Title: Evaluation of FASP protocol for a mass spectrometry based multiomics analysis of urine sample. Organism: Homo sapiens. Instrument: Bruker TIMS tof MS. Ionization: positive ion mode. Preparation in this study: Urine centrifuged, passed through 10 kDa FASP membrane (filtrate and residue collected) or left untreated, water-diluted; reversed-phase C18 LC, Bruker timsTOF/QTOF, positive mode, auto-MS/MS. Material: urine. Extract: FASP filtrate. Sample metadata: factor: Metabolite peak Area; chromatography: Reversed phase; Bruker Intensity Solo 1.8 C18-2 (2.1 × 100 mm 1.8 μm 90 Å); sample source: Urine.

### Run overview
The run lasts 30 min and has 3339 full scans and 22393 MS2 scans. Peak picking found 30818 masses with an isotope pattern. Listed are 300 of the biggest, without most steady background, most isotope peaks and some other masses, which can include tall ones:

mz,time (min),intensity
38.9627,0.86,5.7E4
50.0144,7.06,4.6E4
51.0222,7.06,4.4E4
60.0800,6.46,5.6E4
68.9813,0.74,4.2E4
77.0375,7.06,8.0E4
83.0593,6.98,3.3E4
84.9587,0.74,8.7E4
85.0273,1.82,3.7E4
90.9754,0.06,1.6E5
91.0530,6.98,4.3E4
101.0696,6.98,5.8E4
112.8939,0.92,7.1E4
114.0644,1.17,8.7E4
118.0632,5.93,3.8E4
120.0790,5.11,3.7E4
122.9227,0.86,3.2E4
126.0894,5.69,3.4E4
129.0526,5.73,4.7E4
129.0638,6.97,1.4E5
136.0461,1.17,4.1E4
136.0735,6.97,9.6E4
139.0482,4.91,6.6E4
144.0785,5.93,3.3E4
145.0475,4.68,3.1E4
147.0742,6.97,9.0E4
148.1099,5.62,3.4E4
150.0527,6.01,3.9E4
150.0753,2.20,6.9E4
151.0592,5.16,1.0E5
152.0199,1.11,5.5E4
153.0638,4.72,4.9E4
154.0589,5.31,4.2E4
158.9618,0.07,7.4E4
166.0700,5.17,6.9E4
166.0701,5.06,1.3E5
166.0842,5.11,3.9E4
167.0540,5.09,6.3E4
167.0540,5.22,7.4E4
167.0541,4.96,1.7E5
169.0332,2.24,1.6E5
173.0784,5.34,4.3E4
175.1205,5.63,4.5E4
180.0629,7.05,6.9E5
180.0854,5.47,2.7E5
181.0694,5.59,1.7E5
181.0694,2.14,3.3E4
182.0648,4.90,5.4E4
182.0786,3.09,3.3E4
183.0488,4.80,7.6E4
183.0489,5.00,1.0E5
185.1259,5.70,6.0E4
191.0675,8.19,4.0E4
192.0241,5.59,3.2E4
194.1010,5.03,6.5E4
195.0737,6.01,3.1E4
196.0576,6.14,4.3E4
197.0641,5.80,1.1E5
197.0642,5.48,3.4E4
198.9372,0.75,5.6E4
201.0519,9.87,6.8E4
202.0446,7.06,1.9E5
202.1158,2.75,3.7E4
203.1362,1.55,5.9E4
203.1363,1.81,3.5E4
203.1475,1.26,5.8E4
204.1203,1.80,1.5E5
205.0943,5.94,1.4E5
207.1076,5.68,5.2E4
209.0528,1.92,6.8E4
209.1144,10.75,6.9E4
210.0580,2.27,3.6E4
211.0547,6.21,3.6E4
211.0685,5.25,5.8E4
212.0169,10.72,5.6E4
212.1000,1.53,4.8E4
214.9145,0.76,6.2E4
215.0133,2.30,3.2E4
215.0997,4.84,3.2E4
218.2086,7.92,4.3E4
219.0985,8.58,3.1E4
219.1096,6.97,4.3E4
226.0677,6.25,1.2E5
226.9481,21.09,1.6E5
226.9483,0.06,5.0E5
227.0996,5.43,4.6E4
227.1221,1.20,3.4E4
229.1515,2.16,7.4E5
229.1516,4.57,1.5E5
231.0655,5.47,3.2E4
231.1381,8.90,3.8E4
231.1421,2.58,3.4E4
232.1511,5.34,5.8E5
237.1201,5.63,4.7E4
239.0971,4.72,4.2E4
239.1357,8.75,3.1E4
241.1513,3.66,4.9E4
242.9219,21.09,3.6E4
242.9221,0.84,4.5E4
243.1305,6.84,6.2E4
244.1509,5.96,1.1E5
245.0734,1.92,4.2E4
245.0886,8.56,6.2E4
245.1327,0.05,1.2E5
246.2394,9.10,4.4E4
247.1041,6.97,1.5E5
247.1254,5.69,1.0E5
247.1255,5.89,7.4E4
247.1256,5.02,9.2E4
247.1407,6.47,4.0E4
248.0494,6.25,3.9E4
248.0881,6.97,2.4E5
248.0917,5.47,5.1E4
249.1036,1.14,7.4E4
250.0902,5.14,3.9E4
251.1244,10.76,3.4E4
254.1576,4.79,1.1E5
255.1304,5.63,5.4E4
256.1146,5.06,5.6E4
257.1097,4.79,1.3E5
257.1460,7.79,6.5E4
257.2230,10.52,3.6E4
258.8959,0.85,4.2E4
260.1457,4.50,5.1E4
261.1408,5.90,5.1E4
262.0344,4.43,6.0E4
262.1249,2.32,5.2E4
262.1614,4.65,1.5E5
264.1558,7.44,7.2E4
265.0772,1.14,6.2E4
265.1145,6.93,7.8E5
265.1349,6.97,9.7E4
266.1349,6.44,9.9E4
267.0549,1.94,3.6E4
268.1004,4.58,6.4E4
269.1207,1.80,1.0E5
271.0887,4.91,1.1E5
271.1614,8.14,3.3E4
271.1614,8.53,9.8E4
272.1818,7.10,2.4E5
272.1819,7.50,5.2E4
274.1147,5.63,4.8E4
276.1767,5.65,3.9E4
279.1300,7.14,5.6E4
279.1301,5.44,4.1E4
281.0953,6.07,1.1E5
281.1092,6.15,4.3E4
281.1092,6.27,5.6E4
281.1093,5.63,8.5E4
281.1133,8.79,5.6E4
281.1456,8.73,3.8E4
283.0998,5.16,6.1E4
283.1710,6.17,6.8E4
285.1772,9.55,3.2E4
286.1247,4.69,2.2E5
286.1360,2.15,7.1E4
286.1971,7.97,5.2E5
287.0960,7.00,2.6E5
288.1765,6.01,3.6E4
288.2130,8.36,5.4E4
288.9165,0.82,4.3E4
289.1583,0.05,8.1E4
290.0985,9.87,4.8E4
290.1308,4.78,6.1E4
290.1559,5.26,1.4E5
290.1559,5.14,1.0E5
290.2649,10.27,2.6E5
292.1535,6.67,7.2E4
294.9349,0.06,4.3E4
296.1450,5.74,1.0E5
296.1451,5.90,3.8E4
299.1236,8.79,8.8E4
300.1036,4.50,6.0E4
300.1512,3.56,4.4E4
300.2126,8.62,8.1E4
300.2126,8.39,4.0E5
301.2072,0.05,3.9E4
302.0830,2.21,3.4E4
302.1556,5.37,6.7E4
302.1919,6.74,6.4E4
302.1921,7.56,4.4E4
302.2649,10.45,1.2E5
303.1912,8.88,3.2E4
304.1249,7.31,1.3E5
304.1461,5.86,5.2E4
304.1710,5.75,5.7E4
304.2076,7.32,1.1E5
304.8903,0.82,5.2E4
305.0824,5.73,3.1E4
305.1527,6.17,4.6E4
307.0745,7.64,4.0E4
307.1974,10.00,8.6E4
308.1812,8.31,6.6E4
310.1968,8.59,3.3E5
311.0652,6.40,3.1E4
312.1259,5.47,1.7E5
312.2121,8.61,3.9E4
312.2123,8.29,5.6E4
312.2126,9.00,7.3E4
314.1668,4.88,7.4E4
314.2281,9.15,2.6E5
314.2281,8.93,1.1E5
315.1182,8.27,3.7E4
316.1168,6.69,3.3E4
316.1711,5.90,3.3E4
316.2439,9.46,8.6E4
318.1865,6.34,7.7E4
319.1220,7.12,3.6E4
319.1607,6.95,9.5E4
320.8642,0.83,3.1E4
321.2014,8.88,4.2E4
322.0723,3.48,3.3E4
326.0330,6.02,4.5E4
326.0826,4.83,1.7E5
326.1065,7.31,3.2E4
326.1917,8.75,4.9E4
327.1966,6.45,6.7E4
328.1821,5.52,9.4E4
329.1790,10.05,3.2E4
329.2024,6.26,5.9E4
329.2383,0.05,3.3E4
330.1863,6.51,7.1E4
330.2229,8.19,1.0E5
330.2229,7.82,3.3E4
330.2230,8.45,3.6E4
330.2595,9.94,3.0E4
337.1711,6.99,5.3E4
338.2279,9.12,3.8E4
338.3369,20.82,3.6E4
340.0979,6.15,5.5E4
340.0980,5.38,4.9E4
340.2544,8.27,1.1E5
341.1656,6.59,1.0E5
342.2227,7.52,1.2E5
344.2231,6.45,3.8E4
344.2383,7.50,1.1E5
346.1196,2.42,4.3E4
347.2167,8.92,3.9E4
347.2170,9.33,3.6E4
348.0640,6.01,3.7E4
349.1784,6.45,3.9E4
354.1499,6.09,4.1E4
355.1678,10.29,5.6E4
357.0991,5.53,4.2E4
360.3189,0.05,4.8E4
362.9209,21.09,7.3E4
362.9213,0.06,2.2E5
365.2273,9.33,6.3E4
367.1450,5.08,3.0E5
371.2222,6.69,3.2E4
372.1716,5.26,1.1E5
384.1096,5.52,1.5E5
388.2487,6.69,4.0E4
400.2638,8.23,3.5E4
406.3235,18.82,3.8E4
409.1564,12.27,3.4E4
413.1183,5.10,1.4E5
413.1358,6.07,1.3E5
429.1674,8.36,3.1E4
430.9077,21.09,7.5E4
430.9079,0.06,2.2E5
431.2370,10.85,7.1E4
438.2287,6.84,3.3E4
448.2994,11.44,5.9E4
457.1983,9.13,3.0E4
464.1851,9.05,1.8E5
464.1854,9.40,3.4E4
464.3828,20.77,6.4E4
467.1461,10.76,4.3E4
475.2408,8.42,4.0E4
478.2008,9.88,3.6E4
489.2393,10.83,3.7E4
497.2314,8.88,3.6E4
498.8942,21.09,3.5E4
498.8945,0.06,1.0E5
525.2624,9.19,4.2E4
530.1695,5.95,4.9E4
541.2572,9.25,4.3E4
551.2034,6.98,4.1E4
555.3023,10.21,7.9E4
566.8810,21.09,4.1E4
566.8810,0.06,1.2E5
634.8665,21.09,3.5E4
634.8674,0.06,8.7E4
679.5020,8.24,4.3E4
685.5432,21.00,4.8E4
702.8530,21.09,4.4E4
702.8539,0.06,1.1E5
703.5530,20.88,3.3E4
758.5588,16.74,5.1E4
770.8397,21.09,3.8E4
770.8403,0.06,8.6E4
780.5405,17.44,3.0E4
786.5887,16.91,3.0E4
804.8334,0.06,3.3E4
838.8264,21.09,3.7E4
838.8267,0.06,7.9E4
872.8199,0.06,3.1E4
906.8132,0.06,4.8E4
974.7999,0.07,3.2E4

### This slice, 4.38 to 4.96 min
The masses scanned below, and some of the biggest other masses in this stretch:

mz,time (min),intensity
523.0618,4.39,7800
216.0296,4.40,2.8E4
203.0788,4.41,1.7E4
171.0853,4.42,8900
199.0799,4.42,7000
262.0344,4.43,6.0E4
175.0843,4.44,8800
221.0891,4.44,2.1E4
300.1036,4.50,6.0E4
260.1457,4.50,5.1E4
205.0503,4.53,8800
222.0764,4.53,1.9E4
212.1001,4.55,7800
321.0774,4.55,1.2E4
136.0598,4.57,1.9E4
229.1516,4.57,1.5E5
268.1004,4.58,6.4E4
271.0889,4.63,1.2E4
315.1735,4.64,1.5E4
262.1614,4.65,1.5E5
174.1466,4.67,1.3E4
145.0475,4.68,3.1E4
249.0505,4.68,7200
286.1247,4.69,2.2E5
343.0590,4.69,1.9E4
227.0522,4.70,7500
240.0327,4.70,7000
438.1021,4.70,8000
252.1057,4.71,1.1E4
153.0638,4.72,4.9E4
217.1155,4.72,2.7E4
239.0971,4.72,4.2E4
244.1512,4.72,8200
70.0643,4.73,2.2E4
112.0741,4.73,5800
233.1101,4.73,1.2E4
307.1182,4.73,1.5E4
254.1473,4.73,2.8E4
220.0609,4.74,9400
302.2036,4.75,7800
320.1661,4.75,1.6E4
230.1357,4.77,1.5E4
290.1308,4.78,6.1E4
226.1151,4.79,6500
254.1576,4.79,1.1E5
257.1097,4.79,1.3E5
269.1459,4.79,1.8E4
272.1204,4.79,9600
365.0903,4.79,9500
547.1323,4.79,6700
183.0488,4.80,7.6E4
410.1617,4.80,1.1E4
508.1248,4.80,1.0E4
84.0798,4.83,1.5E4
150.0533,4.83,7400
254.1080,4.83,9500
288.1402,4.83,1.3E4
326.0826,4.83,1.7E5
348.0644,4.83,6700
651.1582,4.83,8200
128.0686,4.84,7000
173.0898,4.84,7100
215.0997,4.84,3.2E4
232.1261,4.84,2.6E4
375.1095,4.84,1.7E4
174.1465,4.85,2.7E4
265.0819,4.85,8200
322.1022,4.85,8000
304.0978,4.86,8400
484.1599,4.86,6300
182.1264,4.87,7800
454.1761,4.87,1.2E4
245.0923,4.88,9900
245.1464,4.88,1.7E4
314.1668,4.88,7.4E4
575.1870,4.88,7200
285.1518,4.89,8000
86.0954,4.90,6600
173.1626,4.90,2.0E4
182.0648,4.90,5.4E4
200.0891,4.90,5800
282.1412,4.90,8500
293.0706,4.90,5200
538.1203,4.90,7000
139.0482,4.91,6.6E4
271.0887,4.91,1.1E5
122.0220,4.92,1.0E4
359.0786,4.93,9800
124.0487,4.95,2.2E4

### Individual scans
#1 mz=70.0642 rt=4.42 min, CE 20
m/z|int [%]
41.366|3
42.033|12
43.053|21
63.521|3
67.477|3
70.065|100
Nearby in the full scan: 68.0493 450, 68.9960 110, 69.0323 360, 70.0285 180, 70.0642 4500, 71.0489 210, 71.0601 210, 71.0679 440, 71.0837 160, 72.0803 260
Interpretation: The ion is C4H8N+. May be an in-source fragment. (p = 0.98).
Peaks: 42.033 C2H4N+ loss of C2H4; 43.053 C3H7+ loss of HCN; 70.065 C4H8N+ precursor

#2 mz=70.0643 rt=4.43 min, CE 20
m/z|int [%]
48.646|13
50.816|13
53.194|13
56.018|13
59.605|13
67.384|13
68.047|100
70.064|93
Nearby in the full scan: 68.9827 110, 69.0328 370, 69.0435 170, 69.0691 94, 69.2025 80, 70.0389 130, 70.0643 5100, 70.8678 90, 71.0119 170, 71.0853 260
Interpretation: The ion is C4H8N+. This scan alone may not settle the call. Much of the strong signal is not assigned to this ion.

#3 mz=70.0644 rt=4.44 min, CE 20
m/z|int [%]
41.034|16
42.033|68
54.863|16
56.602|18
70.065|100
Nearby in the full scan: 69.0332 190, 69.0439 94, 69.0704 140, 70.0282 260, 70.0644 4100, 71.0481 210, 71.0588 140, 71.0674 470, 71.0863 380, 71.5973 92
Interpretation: The ion is C4H8N+. May be an in-source fragment. (p = 0.96).
Peaks: 42.033 C2H4N+ loss of C2H4; 70.065 C4H8N+ precursor

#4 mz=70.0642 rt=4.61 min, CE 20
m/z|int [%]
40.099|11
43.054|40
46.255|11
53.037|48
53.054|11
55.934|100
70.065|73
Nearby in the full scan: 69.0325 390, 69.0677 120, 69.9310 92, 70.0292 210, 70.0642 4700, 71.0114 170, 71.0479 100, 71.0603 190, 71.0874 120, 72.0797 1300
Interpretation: Best ion formula, uncertain: C4H8N+. This scan alone may not settle the call.

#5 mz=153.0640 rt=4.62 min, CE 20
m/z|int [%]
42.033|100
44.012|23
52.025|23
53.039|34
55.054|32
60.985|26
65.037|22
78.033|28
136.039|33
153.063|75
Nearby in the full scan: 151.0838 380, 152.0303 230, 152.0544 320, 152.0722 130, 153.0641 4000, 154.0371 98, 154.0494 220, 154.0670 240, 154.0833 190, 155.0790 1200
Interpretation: Best ion formula, uncertain: C7H9N2O2+. (p = 0.79).
Peaks: 42.033 C2H4N+; 44.012 CH2NO+; 53.039 C4H5+; 55.054 C4H7+ loss of C3H2N2O2; 65.037 C5H5+ loss of C2H4N2O2; 78.033 C5H4N+ loss of C2H5NO2; 136.039 C7H6NO2+ loss of NH3; 153.063 C7H9N2O2+ precursor

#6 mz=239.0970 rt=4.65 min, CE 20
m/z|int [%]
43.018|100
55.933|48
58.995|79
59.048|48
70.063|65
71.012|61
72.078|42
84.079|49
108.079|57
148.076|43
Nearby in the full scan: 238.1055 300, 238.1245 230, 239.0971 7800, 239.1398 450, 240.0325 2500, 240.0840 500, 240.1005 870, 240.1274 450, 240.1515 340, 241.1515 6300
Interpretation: Likely 2,5-Bis(acetylamino)pentanoic acid, CC(=O)NCCCC(NC(C)=O)C(=O)O (C9H16N2O4, [M+Na]+). (p = 0.81). Class: Carboxylic acids and derivatives. Another ion of the same compound would help confirm this.
Peaks: 43.018 C2H3O+; 59.048 C3H7O+; 70.063 C4H8N+; 71.012 C3H3O2+; 84.079 C5H10N+; 148.076 C9H10NO+

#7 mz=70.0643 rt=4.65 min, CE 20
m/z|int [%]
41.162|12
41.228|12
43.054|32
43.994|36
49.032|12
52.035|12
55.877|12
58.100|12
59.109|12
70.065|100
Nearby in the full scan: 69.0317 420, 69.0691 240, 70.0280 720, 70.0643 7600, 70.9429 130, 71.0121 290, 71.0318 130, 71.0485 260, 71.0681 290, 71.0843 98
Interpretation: The ion is C4H8N+. This scan alone may not settle the call. Much of the strong signal is not assigned to this ion.

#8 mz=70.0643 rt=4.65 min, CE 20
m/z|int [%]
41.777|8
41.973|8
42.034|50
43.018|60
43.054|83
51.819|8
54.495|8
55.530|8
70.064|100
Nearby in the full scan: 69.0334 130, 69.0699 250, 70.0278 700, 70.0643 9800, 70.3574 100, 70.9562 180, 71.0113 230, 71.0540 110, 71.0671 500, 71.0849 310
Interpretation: Likely formula C4H7N ([M+H]+, ion C4H8N+). This scan alone may not settle the call. (p = 0.79).
Structure candidates for C4H7N [M+H]+, most likely first: Butyronitrile, CCCC#N (0.39); 2-methylcyclopropan-1-imine, CC1CC1=N (0.04); Isobutyronitrile, CC(C)C#N (0.04); something else (0.53)
Peaks: 42.034 C2H4N+ loss of C2H4; 43.054 C3H7+ loss of HCN; 70.064 C4H8N+ precursor

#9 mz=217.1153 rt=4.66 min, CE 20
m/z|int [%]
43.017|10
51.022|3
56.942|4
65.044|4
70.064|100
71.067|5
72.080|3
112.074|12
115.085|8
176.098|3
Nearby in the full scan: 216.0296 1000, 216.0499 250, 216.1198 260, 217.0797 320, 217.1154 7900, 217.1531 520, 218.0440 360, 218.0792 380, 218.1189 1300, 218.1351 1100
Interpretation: Comes out with scan 6, and the two masses fit one molecule, C9H16N2O4, as [M+Na]+ there and [M+H]+ here. That would make the ion C9H17N2O4+.
Peaks: 43.017 C2H3O+; 70.064 C4H8N+; 112.074 C6H10NO+; 115.085 C5H11N2O+

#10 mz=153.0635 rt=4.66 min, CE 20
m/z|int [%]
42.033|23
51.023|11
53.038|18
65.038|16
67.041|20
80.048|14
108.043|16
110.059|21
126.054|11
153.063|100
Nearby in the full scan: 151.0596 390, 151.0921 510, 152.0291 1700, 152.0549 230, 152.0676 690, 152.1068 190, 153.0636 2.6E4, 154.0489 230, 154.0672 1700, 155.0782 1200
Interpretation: The ion is C7H9N2O2+. (p = 1.00).
Peaks: 42.033 C2H4N+; 51.023 C4H3+; 53.038 C4H5+; 65.038 C5H5+ loss of C2H4N2O2; 80.048 C5H6N+ loss of C2H3NO2; 108.043 C6H6NO+ loss of CH3NO; 110.059 C6H8NO+ loss of HNCO; 126.054 C6H8NO2+ loss of HCN; 153.063 C7H9N2O2+ precursor

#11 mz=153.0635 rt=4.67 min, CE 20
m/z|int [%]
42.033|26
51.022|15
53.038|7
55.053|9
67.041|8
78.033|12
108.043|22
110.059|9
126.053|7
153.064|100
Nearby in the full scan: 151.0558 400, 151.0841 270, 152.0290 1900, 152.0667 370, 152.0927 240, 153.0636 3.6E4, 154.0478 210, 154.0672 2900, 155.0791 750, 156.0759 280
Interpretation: The ion is C7H9N2O2+. (p = 1.00).
Peaks: 42.033 C2H4N+; 51.022 C4H3+; 53.038 C4H5+; 55.053 C4H7+ loss of C3H2N2O2; 78.033 C5H4N+ loss of C2H5NO2; 108.043 C6H6NO+ loss of CH3NO; 110.059 C6H8NO+ loss of HNCO; 126.053 C6H8NO2+ loss of HCN; 153.064 C7H9N2O2+ precursor

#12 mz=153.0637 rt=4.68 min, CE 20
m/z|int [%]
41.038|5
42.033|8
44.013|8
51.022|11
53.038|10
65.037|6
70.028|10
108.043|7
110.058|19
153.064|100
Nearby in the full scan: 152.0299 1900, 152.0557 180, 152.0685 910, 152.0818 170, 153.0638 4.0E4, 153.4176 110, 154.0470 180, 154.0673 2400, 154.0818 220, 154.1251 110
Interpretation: The ion is C7H9N2O2+. (p = 1.00).
Peaks: 41.038 C3H5+; 42.033 C2H4N+; 44.013 CH2NO+; 51.022 C4H3+; 53.038 C4H5+; 65.037 C5H5+ loss of C2H4N2O2; 70.028 C3H4NO+ loss of C4H5NO; 108.043 C6H6NO+ loss of CH3NO; 110.058 C6H8NO+ loss of HNCO; 153.064 C7H9N2O2+ precursor

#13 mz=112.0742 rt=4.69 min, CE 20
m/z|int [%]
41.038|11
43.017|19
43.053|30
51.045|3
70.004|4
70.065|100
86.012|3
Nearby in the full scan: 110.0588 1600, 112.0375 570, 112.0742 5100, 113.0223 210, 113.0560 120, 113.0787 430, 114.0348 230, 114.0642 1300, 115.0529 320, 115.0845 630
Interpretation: The ion is C6H10NO+. May be an in-source fragment. (p = 1.00).
Peaks: 41.038 C3H5+ loss of C3H5NO; 43.017 C2H3O+ loss of C4H7N; 43.053 C3H7+ loss of C3H3NO; 70.065 C4H8N+ loss of C2H2O

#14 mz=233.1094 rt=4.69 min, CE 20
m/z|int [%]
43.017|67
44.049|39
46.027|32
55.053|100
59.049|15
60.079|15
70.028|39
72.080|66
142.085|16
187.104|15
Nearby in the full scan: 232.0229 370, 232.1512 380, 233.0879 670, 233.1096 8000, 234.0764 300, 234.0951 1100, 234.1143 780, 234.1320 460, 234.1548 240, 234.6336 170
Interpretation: Likely formula C9H16N2O5 ([M+H]+, ion C9H17N2O5+). (p = 0.94).
Peaks: 43.017 C2H3O+; 44.049 C2H6N+; 46.027 CH4NO+; 55.053 C4H7+; 59.049 C3H7O+; 60.079 C3H10N+; 70.028 C3H4NO+; 72.080 C4H10N+; 142.085 C7H12NO2+ loss of C2H5NO3

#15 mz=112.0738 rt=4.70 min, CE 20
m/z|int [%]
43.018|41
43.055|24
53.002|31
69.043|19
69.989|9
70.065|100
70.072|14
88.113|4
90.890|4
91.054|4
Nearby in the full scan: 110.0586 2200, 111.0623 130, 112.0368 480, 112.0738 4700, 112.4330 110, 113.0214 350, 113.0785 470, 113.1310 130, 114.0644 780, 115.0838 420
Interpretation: The ion is C6H10NO+. May be an in-source fragment. (p = 1.00).
Peaks: 43.018 C2H3O+ loss of C4H7N; 43.055 C3H7+ loss of C3H3NO; 53.002 C3HO+ loss of C3H9N; 70.065 C4H8N+ loss of C2H2O

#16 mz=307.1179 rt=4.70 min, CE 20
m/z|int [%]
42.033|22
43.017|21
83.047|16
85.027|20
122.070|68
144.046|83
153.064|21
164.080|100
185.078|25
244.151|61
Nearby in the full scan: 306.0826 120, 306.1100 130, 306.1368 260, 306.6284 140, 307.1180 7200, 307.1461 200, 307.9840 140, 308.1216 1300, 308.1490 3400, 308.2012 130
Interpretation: Likely formula C14H19N4O2S ([M]+, ion C14H19N4O2S+). (p = 0.95). Class: Diazines.
Structure candidates for C14H19N4O2S [M]+, most likely first: CC(=O)Nc1nc(C)ncc1C[n+]1csc(CCO)c1C (in silico) (0.13); CC(=O)OCCc1sc[n+](Cc2cnc(C)nc2N)c1C (0.08); something else (0.79)
Peaks: 42.033 C2H4N+; 43.017 C2H3O+; 85.027 C4H5O2+; 122.070 C6H8N3+; 153.064 C7H9N2O2+; 164.080 C8H10N3O+

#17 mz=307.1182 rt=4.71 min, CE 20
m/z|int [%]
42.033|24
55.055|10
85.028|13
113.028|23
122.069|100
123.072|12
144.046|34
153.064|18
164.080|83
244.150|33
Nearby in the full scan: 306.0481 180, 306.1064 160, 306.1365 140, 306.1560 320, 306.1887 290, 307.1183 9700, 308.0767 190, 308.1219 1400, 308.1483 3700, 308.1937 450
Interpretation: Likely formula C14H19N4O2S ([M]+, ion C14H19N4O2S+). (p = 0.94). Class: Diazines.
Structure candidates for C14H19N4O2S [M]+, most likely first: CC(=O)Nc1nc(C)ncc1C[n+]1csc(CCO)c1C (in silico) (0.13); CC(=O)OCCc1sc[n+](Cc2cnc(C)nc2N)c1C (0.08); something else (0.79)
Peaks: 42.033 C2H4N+; 55.055 C4H7+; 85.028 C4H5O2+; 122.069 C6H8N3+; 144.046 C6H10NOS+; 153.064 C7H9N2O2+; 164.080 C8H10N3O+

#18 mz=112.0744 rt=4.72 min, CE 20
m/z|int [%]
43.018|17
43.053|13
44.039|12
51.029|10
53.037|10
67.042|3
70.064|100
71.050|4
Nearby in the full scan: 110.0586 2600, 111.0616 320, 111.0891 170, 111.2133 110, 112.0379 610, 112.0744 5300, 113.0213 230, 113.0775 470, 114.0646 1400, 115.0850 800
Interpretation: Likely formula C6H9NO ([M+H]+, ion C6H10NO+). (p = 0.73).
Structure candidates for C6H9NO [M+H]+, most likely first: Cc1nc(C)c(C)o1 (0.15); something else (0.85)
Peaks: 43.018 C2H3O+ loss of C4H7N; 43.053 C3H7+ loss of C3H3NO; 53.037 C4H5+ loss of C2H5NO; 70.064 C4H8N+ loss of C2H2O

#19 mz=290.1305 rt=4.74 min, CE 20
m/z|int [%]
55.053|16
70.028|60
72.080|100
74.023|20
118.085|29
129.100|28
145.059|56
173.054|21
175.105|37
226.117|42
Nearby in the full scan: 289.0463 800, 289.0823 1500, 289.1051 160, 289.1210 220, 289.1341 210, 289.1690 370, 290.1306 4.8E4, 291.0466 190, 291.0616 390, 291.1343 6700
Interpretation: Likely formula C11H19N3O6 ([M+H]+, ion C11H20N3O6+). (p = 0.98).
Structure candidates for C11H19N3O6 [M+H]+, most likely first: Asp-Gly-Val, CC(C)C(NC(=O)CNC(=O)C(N)CC(=O)O)C(=O)O (0.09); CC(C)C(NC(=O)CNC(=O)CC(N)C(=O)O)C(=O)O (in silico) (0.05); something else (0.86)
Peaks: 55.053 C4H7+; 70.028 C3H4NO+; 72.080 C4H10N+; 74.023 C2H4NO2+; 118.085 C5H12NO2+; 129.100 C6H13N2O+; 145.059 C5H9N2O3+; 173.054 C6H9N2O4+; 175.105 C7H15N2O3+; 226.117 C10H16N3O3+ loss of CH2O2 + H2O

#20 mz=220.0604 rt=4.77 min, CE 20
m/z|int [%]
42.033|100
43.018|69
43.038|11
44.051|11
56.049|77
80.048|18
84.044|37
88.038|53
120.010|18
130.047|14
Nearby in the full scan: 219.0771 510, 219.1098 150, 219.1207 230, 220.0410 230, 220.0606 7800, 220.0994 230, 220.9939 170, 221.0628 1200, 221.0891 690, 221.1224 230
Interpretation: Fragments with one fitting formula: 88.038 C3H6NO2+, 56.049 C3H6N+, 44.051 C2H6N+, 43.018 C2H3O+, 42.033 C2H4N+. Candidate ion formulas, none certain: C8H14NO4S+ 0.33.

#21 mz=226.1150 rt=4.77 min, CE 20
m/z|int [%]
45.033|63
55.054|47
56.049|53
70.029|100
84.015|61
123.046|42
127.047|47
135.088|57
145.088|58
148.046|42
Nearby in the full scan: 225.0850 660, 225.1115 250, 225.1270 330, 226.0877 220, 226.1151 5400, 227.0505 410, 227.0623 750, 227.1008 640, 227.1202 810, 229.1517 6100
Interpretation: Fragments with one fitting formula: 70.029 C3H4NO+, 56.049 C3H6N+, 55.054 C4H7+, 45.033 C2H5O+.

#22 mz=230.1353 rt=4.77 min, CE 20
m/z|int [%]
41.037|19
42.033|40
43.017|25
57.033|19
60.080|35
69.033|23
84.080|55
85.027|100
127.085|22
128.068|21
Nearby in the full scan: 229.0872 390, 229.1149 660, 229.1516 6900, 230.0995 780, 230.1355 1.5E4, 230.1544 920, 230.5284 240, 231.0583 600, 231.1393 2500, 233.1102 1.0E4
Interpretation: The ion is C11H20NO4+. (p = 1.00).
Peaks: 41.037 C3H5+; 42.033 C2H4N+; 43.017 C2H3O+; 57.033 C3H5O+; 60.080 C3H10N+; 69.033 C4H5O+; 84.080 C5H10N+; 85.027 C4H5O2+; 128.068 C6H10NO2+

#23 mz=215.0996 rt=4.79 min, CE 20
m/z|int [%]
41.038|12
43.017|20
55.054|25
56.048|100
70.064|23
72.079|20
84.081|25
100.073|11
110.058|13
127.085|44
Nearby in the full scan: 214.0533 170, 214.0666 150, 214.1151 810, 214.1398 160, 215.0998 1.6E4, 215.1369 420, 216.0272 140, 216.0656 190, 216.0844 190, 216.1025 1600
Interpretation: Best ion formula, uncertain: C9H15N2O4+. Another ion of the same compound would help confirm this. (p = 0.70).
Peaks: 41.038 C3H5+; 43.017 C2H3O+; 55.054 C4H7+; 56.048 C3H6N+; 70.064 C4H8N+; 72.079 C4H10N+; 84.081 C5H10N+; 127.085 C6H11N2O+ loss of C3H4O3

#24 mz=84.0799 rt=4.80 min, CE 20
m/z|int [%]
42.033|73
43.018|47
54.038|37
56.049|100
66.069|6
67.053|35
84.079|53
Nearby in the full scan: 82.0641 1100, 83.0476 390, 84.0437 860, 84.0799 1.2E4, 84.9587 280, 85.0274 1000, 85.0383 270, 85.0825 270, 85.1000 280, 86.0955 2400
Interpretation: Comes out with scan 23, which has this ion among its fragments, so it may be a piece formed before the scan. Going by this scan only: The ion is C5H10N+. May be an in-source fragment. (p = 0.99).
Peaks: 42.033 C2H4N+ loss of C3H6; 56.049 C3H6N+ loss of C2H4; 67.053 C5H7+ loss of NH3; 84.079 C5H10N+ precursor

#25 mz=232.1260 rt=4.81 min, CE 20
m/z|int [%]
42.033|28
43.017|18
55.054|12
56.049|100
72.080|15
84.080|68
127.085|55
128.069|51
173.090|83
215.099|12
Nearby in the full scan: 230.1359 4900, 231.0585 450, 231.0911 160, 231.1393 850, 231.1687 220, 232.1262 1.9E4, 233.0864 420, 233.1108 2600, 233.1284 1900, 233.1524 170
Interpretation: [M+H]+ of C9H17N3O4; a weak lead is N-acetylhomocitrulline, CC(=O)NC(CCCCNC(N)=O)C(=O)O or something close to it. (p = 0.51). Class: Carboxylic acids and derivatives.
Structure candidates for C9H17N3O4 [M+H]+, most likely first: N-acetylhomocitrulline, CC(=O)NC(CCCCNC(N)=O)C(=O)O (0.41); CC(=O)NC(=O)NCCCCC(N)C(=O)O (in silico) (0.04); something else (0.55)
Peaks: 42.033 C2H4N+; 43.017 C2H3O+; 55.054 C4H7+; 56.049 C3H6N+; 72.080 C4H10N+; 84.080 C5H10N+; 127.085 C6H11N2O+; 128.069 C6H10NO2+; 173.090 C7H13N2O3+ loss of C2H5NO; 215.099 C9H15N2O4+ loss of NH3

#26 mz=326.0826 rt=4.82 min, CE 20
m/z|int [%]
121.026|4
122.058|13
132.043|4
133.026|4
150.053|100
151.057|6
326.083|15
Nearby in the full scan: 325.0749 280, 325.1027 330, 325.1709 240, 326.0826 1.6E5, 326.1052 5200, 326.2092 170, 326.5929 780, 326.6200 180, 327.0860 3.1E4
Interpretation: Likely formula C14H15NO8 ([M+H]+, ion C14H16NO8+). (p = 0.93). Class: Organooxygen compounds.
Peaks: 122.058 C7H8NO+; 133.026 C8H5O2+; 150.053 C8H8NO2+; 326.083 C14H16NO8+ precursor

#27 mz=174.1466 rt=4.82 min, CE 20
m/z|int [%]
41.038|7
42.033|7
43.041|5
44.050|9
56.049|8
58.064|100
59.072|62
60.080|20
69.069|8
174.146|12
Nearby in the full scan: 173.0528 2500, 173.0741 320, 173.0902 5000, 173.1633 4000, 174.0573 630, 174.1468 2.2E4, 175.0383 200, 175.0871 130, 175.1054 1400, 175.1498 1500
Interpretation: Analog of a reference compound (CCCC(C(=O)[O-])[N+](C)(C)C); mass difference +14.0157, +CH2. Likely C9H19NO2, observed as [M+H]+. Suggests one more CH2 (methylated form or homolog). The scaffold is a hypothesis.
Peaks: 42.033 C2H4N+; 56.049 C3H6N+; 58.064 C3H8N+; 60.080 C3H10N+; 69.069 C5H9+; 174.146 C9H20NO2+ precursor

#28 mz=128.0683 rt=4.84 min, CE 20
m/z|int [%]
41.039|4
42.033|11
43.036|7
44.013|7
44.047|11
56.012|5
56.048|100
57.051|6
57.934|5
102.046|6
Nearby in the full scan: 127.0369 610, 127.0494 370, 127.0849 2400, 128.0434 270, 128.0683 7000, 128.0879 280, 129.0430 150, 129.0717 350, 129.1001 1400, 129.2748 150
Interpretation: Appears at about the same time as scan 25, whose fragments include this mass, so it may be a piece broken off in the ion source. Without that clue: The ion is C6H10NO2+. This scan alone may not settle the call. (p = 0.98).
Peaks: 41.039 C3H5+ loss of C3H5NO2; 42.033 C2H4N+ loss of C4H6O2; 44.013 CH2NO+ loss of C5H8O; 44.047 C2H6N+ loss of C4H4O2; 56.012 C2H2NO+ loss of C4H8O; 56.048 C3H6N+ loss of C3H4O2

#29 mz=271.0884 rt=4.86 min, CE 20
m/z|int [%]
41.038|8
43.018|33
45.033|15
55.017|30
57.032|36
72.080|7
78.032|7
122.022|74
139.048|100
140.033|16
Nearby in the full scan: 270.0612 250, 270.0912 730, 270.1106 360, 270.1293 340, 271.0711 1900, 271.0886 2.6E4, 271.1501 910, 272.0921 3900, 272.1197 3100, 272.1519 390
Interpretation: Likely formula C11H14N2O6 ([M+H]+, ion C11H15N2O6+). (p = 0.90).
Peaks: 41.038 C3H5+; 43.018 C2H3O+; 45.033 C2H5O+; 55.017 C3H3O+; 57.032 C3H5O+; 72.080 C4H10N+; 78.032 C5H4N+; 122.022 C6H4NO2+; 139.048 C6H7N2O2+; 140.033 C6H6NO3+

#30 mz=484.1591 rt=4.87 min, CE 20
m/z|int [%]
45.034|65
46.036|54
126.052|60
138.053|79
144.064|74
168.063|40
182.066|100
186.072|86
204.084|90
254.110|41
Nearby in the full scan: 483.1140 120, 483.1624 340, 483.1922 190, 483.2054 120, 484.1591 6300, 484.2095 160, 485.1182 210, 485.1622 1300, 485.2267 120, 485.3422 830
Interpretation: Fragments with one fitting formula: 45.034 C2H5O+.

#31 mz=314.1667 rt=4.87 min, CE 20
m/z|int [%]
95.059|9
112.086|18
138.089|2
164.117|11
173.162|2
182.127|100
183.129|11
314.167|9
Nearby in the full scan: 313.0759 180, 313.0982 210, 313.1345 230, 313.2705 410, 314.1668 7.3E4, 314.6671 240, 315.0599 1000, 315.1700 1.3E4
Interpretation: Likely formula C14H23N3O5 ([M+H]+, ion C14H24N3O5+). (p = 0.97).
Peaks: 95.059 C5H7N2+; 112.086 C5H10N3+; 164.117 C9H14N3+; 182.127 C9H16N3O+; 314.167 C14H24N3O5+ precursor

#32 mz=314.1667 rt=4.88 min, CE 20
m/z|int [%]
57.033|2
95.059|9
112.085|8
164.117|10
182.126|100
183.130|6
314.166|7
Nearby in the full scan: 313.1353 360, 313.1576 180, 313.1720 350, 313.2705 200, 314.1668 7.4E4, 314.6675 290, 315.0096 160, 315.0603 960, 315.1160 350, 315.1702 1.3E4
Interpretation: Likely formula C14H23N3O5 ([M+H]+, ion C14H24N3O5+). (p = 0.97).
Peaks: 95.059 C5H7N2+; 112.085 C5H10N3+; 164.117 C9H14N3+; 182.126 C9H16N3O+; 314.166 C14H24N3O5+ precursor

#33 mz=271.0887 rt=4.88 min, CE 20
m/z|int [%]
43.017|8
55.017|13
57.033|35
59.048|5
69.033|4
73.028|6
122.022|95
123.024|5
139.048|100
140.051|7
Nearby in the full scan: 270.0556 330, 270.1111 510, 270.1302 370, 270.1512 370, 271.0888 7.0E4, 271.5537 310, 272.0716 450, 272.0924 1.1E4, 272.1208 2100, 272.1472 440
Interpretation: Likely formula C11H14N2O6 ([M+H]+, ion C11H15N2O6+). (p = 0.91).
Peaks: 43.017 C2H3O+; 55.017 C3H3O+; 57.033 C3H5O+; 59.048 C3H7O+; 69.033 C4H5O+; 73.028 C3H5O2+; 122.022 C6H4NO2+; 139.048 C6H7N2O2+

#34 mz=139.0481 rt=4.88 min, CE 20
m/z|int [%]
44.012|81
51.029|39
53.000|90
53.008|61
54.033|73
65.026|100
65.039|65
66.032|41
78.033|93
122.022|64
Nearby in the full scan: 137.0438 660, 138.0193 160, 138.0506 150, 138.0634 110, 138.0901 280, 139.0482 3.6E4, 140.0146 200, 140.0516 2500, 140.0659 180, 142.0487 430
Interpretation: Appears at about the same time as scan 29, whose fragments include this mass, so it may be a piece formed before the scan. Without that clue: Best ion formula, uncertain: C6H7N2O2+. (p = 0.73).
Peaks: 44.012 CH2NO+ loss of C5H5NO; 53.000 C3HO+ loss of C3H6N2O; 54.033 C3H4N+ loss of C3H3NO2; 65.039 C5H5+ loss of CH2N2O2; 66.032 C4H4N+ loss of C2H3NO2; 78.033 C5H4N+ loss of CH3NO2; 122.022 C6H4NO2+ loss of NH3

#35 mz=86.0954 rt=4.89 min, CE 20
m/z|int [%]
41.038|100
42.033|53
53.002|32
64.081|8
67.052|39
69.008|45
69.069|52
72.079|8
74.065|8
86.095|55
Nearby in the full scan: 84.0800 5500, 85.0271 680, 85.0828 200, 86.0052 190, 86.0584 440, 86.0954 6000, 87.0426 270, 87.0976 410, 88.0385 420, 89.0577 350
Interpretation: Likely formula C5H11N ([M+H]+, ion C5H12N+). (p = 0.98).
Structure candidates for C5H11N [M+H]+, most likely first: Cyclopentylamine, NC1CCCC1 (0.12); 2-Methylpyrrolidine, CC1CCCN1 (0.07); Piperidine, C1CCNCC1 (0.06); something else (0.75)
Peaks: 41.038 C3H5+ loss of C2H7N; 42.033 C2H4N+ loss of C3H8; 69.069 C5H9+ loss of NH3; 72.079 C4H10N+ loss of CH2; 86.095 C5H12N+ precursor

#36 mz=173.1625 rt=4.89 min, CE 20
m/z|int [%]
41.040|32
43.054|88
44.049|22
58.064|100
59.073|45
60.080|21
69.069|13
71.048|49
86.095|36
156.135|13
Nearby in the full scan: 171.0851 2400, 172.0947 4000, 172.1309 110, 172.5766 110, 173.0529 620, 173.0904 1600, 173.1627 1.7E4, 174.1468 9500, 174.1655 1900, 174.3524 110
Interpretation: The ion is C9H21N2O+. (p = 0.98).
Peaks: 41.040 C3H5+; 43.054 C3H7+; 44.049 C2H6N+; 58.064 C3H8N+; 60.080 C3H10N+; 69.069 C5H9+; 71.048 C4H7O+; 86.095 C5H12N+ loss of C4H9NO

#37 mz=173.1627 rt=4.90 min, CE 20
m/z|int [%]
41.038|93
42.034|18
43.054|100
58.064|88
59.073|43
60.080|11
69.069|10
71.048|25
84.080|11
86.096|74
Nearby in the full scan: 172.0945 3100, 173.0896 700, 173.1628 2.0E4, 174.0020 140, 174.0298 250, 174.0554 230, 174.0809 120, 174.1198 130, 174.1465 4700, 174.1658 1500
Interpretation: The ion is C9H21N2O+. (p = 0.98).
Peaks: 41.038 C3H5+; 42.034 C2H4N+; 43.054 C3H7+; 58.064 C3H8N+; 60.080 C3H10N+; 69.069 C5H9+; 71.048 C4H7O+; 84.080 C5H10N+ loss of C4H11NO; 86.096 C5H12N+ loss of C4H9NO

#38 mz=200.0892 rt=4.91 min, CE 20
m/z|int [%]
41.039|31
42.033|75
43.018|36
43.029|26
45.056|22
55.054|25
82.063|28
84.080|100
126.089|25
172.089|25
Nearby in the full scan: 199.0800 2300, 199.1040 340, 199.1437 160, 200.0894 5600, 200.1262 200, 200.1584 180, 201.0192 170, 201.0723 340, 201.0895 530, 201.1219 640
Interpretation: Best ion formula, uncertain: C9H14NO4+. This scan alone may not settle the call. (p = 0.80).
Peaks: 41.039 C3H5+; 42.033 C2H4N+; 43.018 C2H3O+; 55.054 C4H7+; 82.063 C5H8N+; 84.080 C5H10N+

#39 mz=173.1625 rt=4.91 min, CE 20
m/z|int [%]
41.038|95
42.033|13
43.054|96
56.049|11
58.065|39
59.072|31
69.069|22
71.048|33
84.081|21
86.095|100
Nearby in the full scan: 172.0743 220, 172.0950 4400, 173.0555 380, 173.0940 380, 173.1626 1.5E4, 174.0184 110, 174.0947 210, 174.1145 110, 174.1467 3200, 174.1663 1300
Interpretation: The ion is C9H21N2O+. (p = 0.98).
Peaks: 41.038 C3H5+; 42.033 C2H4N+; 43.054 C3H7+; 56.049 C3H6N+; 58.065 C3H8N+; 69.069 C5H9+; 71.048 C4H7O+; 84.081 C5H10N+ loss of C4H11NO; 86.095 C5H12N+ loss of C4H9NO

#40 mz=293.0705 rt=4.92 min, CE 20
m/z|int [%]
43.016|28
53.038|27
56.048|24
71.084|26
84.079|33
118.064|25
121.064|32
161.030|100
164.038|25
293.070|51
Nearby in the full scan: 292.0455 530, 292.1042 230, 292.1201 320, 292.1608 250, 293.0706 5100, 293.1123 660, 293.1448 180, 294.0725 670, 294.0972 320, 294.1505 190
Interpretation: Appears at about the same time as scan 29, and together they fit one molecule, C11H14N2O6, as [M+H]+ there and [M+Na]+ here. That would make the ion C11H14N2NaO6+.
Peaks: 43.016 C2H3O+; 53.038 C4H5+; 56.048 C3H6N+; 71.084 C5H11+; 84.079 C5H10N+; 161.030 C6H6N2NaO2+; 293.070 C11H14N2NaO6+ precursor

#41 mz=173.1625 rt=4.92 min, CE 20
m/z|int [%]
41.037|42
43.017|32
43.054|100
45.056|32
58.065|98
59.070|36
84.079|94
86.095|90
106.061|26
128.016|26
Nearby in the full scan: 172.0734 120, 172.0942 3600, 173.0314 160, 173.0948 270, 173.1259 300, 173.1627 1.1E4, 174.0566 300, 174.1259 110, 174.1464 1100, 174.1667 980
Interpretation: The ion is C9H21N2O+. (p = 0.98).
Peaks: 41.037 C3H5+; 43.017 C2H3O+; 43.054 C3H7+; 58.065 C3H8N+; 84.079 C5H10N+ loss of C4H11NO; 86.095 C5H12N+ loss of C4H9NO

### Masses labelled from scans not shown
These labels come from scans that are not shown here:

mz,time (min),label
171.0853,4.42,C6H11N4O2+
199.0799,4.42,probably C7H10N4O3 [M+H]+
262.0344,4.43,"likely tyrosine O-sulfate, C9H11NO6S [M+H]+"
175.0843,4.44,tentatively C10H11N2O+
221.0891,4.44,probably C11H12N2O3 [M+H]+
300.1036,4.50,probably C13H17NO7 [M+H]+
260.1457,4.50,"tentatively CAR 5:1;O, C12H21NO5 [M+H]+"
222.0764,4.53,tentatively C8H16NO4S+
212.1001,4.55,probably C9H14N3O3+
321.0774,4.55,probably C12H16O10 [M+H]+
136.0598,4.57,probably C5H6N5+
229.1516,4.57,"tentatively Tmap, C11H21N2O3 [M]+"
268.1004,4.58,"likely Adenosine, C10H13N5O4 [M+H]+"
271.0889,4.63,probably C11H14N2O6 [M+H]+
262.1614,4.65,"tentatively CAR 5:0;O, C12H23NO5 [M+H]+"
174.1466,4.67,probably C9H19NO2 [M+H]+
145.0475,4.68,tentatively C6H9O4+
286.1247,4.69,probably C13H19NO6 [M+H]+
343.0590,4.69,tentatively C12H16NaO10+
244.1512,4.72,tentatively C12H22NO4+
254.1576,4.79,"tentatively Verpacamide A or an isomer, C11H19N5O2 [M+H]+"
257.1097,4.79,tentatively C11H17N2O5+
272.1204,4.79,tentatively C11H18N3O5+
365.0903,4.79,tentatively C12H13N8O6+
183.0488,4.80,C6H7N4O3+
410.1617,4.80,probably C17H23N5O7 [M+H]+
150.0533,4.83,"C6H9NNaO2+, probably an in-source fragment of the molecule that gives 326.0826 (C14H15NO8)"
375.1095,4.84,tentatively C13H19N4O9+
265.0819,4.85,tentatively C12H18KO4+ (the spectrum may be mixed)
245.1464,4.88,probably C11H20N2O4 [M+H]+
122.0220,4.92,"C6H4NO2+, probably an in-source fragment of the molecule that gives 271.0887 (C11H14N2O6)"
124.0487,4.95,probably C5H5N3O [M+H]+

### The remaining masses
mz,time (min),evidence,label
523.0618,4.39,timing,probably [2M+H]+ of the molecule that gives 262.0344 (likely tyrosine O-sulfate)
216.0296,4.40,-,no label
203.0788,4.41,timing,probably [M+H-H2O]+ of the molecule that gives 221.0891 (C11H12N2O3)
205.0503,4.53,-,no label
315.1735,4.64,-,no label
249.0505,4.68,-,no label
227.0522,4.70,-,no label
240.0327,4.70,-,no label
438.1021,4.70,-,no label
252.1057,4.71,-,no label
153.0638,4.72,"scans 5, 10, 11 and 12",tentatively C7H9N2O2+
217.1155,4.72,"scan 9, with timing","probably [M+H]+ of the molecule that gives 239.0971 (likely 2,5-Bis(acetylamino)pentanoic acid)"
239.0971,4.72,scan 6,"likely 2,5-Bis(acetylamino)pentanoic acid, C9H16N2O4 [M+Na]+"
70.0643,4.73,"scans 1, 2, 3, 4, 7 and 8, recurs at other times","probably C4H7N [M+H]+ (perhaps background, or a peak's tail)"
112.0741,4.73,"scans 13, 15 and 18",probably C6H9NO [M+H]+
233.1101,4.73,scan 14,probably C9H16N2O5 [M+H]+
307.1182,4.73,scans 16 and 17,probably C14H19N4O2S [M]+
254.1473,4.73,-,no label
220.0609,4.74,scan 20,no label
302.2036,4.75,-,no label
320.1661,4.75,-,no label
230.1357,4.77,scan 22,C11H20NO4+
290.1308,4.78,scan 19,probably C11H19N3O6 [M+H]+
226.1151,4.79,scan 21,no label
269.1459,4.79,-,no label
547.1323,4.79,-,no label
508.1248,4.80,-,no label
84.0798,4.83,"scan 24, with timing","C5H10N+, probably an in-source fragment of the molecule that gives 232.1261 (tentatively N-acetylhomocitrulline or an isomer)"
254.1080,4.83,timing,probably [M+Na]+ of the molecule that gives 232.1261 (tentatively N-acetylhomocitrulline or an isomer)
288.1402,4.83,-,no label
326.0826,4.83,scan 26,probably C14H15NO8 [M+H]+
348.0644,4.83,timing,probably [M+Na]+ of the molecule that gives 326.0826 (C14H15NO8)
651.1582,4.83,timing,probably [2M+H]+ of the molecule that gives 326.0826 (C14H15NO8)
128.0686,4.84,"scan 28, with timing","C6H10NO2+, probably an in-source fragment of the molecule that gives 232.1261 (tentatively N-acetylhomocitrulline or an isomer)"
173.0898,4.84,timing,probably an in-source fragment of the molecule that gives 232.1261 (tentatively N-acetylhomocitrulline or an isomer)
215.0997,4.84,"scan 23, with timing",probably [M+H-NH3]+ of the molecule that gives 232.1261 (tentatively N-acetylhomocitrulline or an isomer)
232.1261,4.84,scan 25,"tentatively N-acetylhomocitrulline or an isomer, C9H17N3O4 [M+H]+"
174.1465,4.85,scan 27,probably C9H19NO2 [M+H]+
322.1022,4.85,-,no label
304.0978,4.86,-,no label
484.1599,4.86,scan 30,no label
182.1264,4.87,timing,probably an in-source fragment of the molecule that gives 314.1668 (C14H23N3O5)
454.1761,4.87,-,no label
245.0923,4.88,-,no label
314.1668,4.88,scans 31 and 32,probably C14H23N3O5 [M+H]+
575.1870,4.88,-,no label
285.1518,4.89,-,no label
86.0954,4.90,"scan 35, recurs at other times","probably C5H11N [M+H]+ (perhaps background, or a peak's tail)"
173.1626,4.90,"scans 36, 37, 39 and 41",C9H21N2O+
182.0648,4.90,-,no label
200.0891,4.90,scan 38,tentatively C9H14NO4+
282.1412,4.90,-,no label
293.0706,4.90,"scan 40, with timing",probably [M+Na]+ of the molecule that gives 271.0887 (C11H14N2O6)
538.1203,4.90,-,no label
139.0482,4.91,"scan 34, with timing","C6H7N2O2+, probably an in-source fragment of the molecule that gives 271.0887 (C11H14N2O6)"
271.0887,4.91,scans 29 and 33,probably C11H14N2O6 [M+H]+
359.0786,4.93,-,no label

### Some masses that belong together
- At 4.43 min, 2 masses probably come from one molecule, likely tyrosine O-sulfate (C9H11NO6S): 262.0344 [M+H]+ and 523.0618 [2M+H]+.
- At 4.44 min, 2 masses probably come from one molecule, C11H12N2O3: 221.0891 [M+H]+ and 203.0788 [M+H-H2O]+.
- At 4.72 min, 2 masses probably come from one molecule, likely 2,5-Bis(acetylamino)pentanoic acid (C9H16N2O4): 239.0971 [M+Na]+ and 217.1155 [M+H]+.
- At 4.83 min, 4 masses probably come from one molecule, C14H15NO8: 326.0826 [M+H]+, 348.0644 [M+Na]+, 651.1582 [2M+H]+ and 150.0533 fragment.
- At 4.84 min, 6 masses probably come from one molecule, tentatively N-acetylhomocitrulline or an isomer (C9H17N3O4): 232.1261 [M+H]+, 254.1080 [M+Na]+, 215.0997 [M+H-NH3]+, 84.0798 fragment, 128.0686 fragment and 173.0898 fragment.
- At 4.88 min, 2 masses probably come from one molecule, C14H23N3O5: 314.1668 [M+H]+ and 182.1264 fragment.
- At 4.91 min, 4 masses probably come from one molecule, C11H14N2O6: 271.0887 [M+H]+, 293.0706 [M+Na]+, 122.0220 fragment and 139.0482 fragment.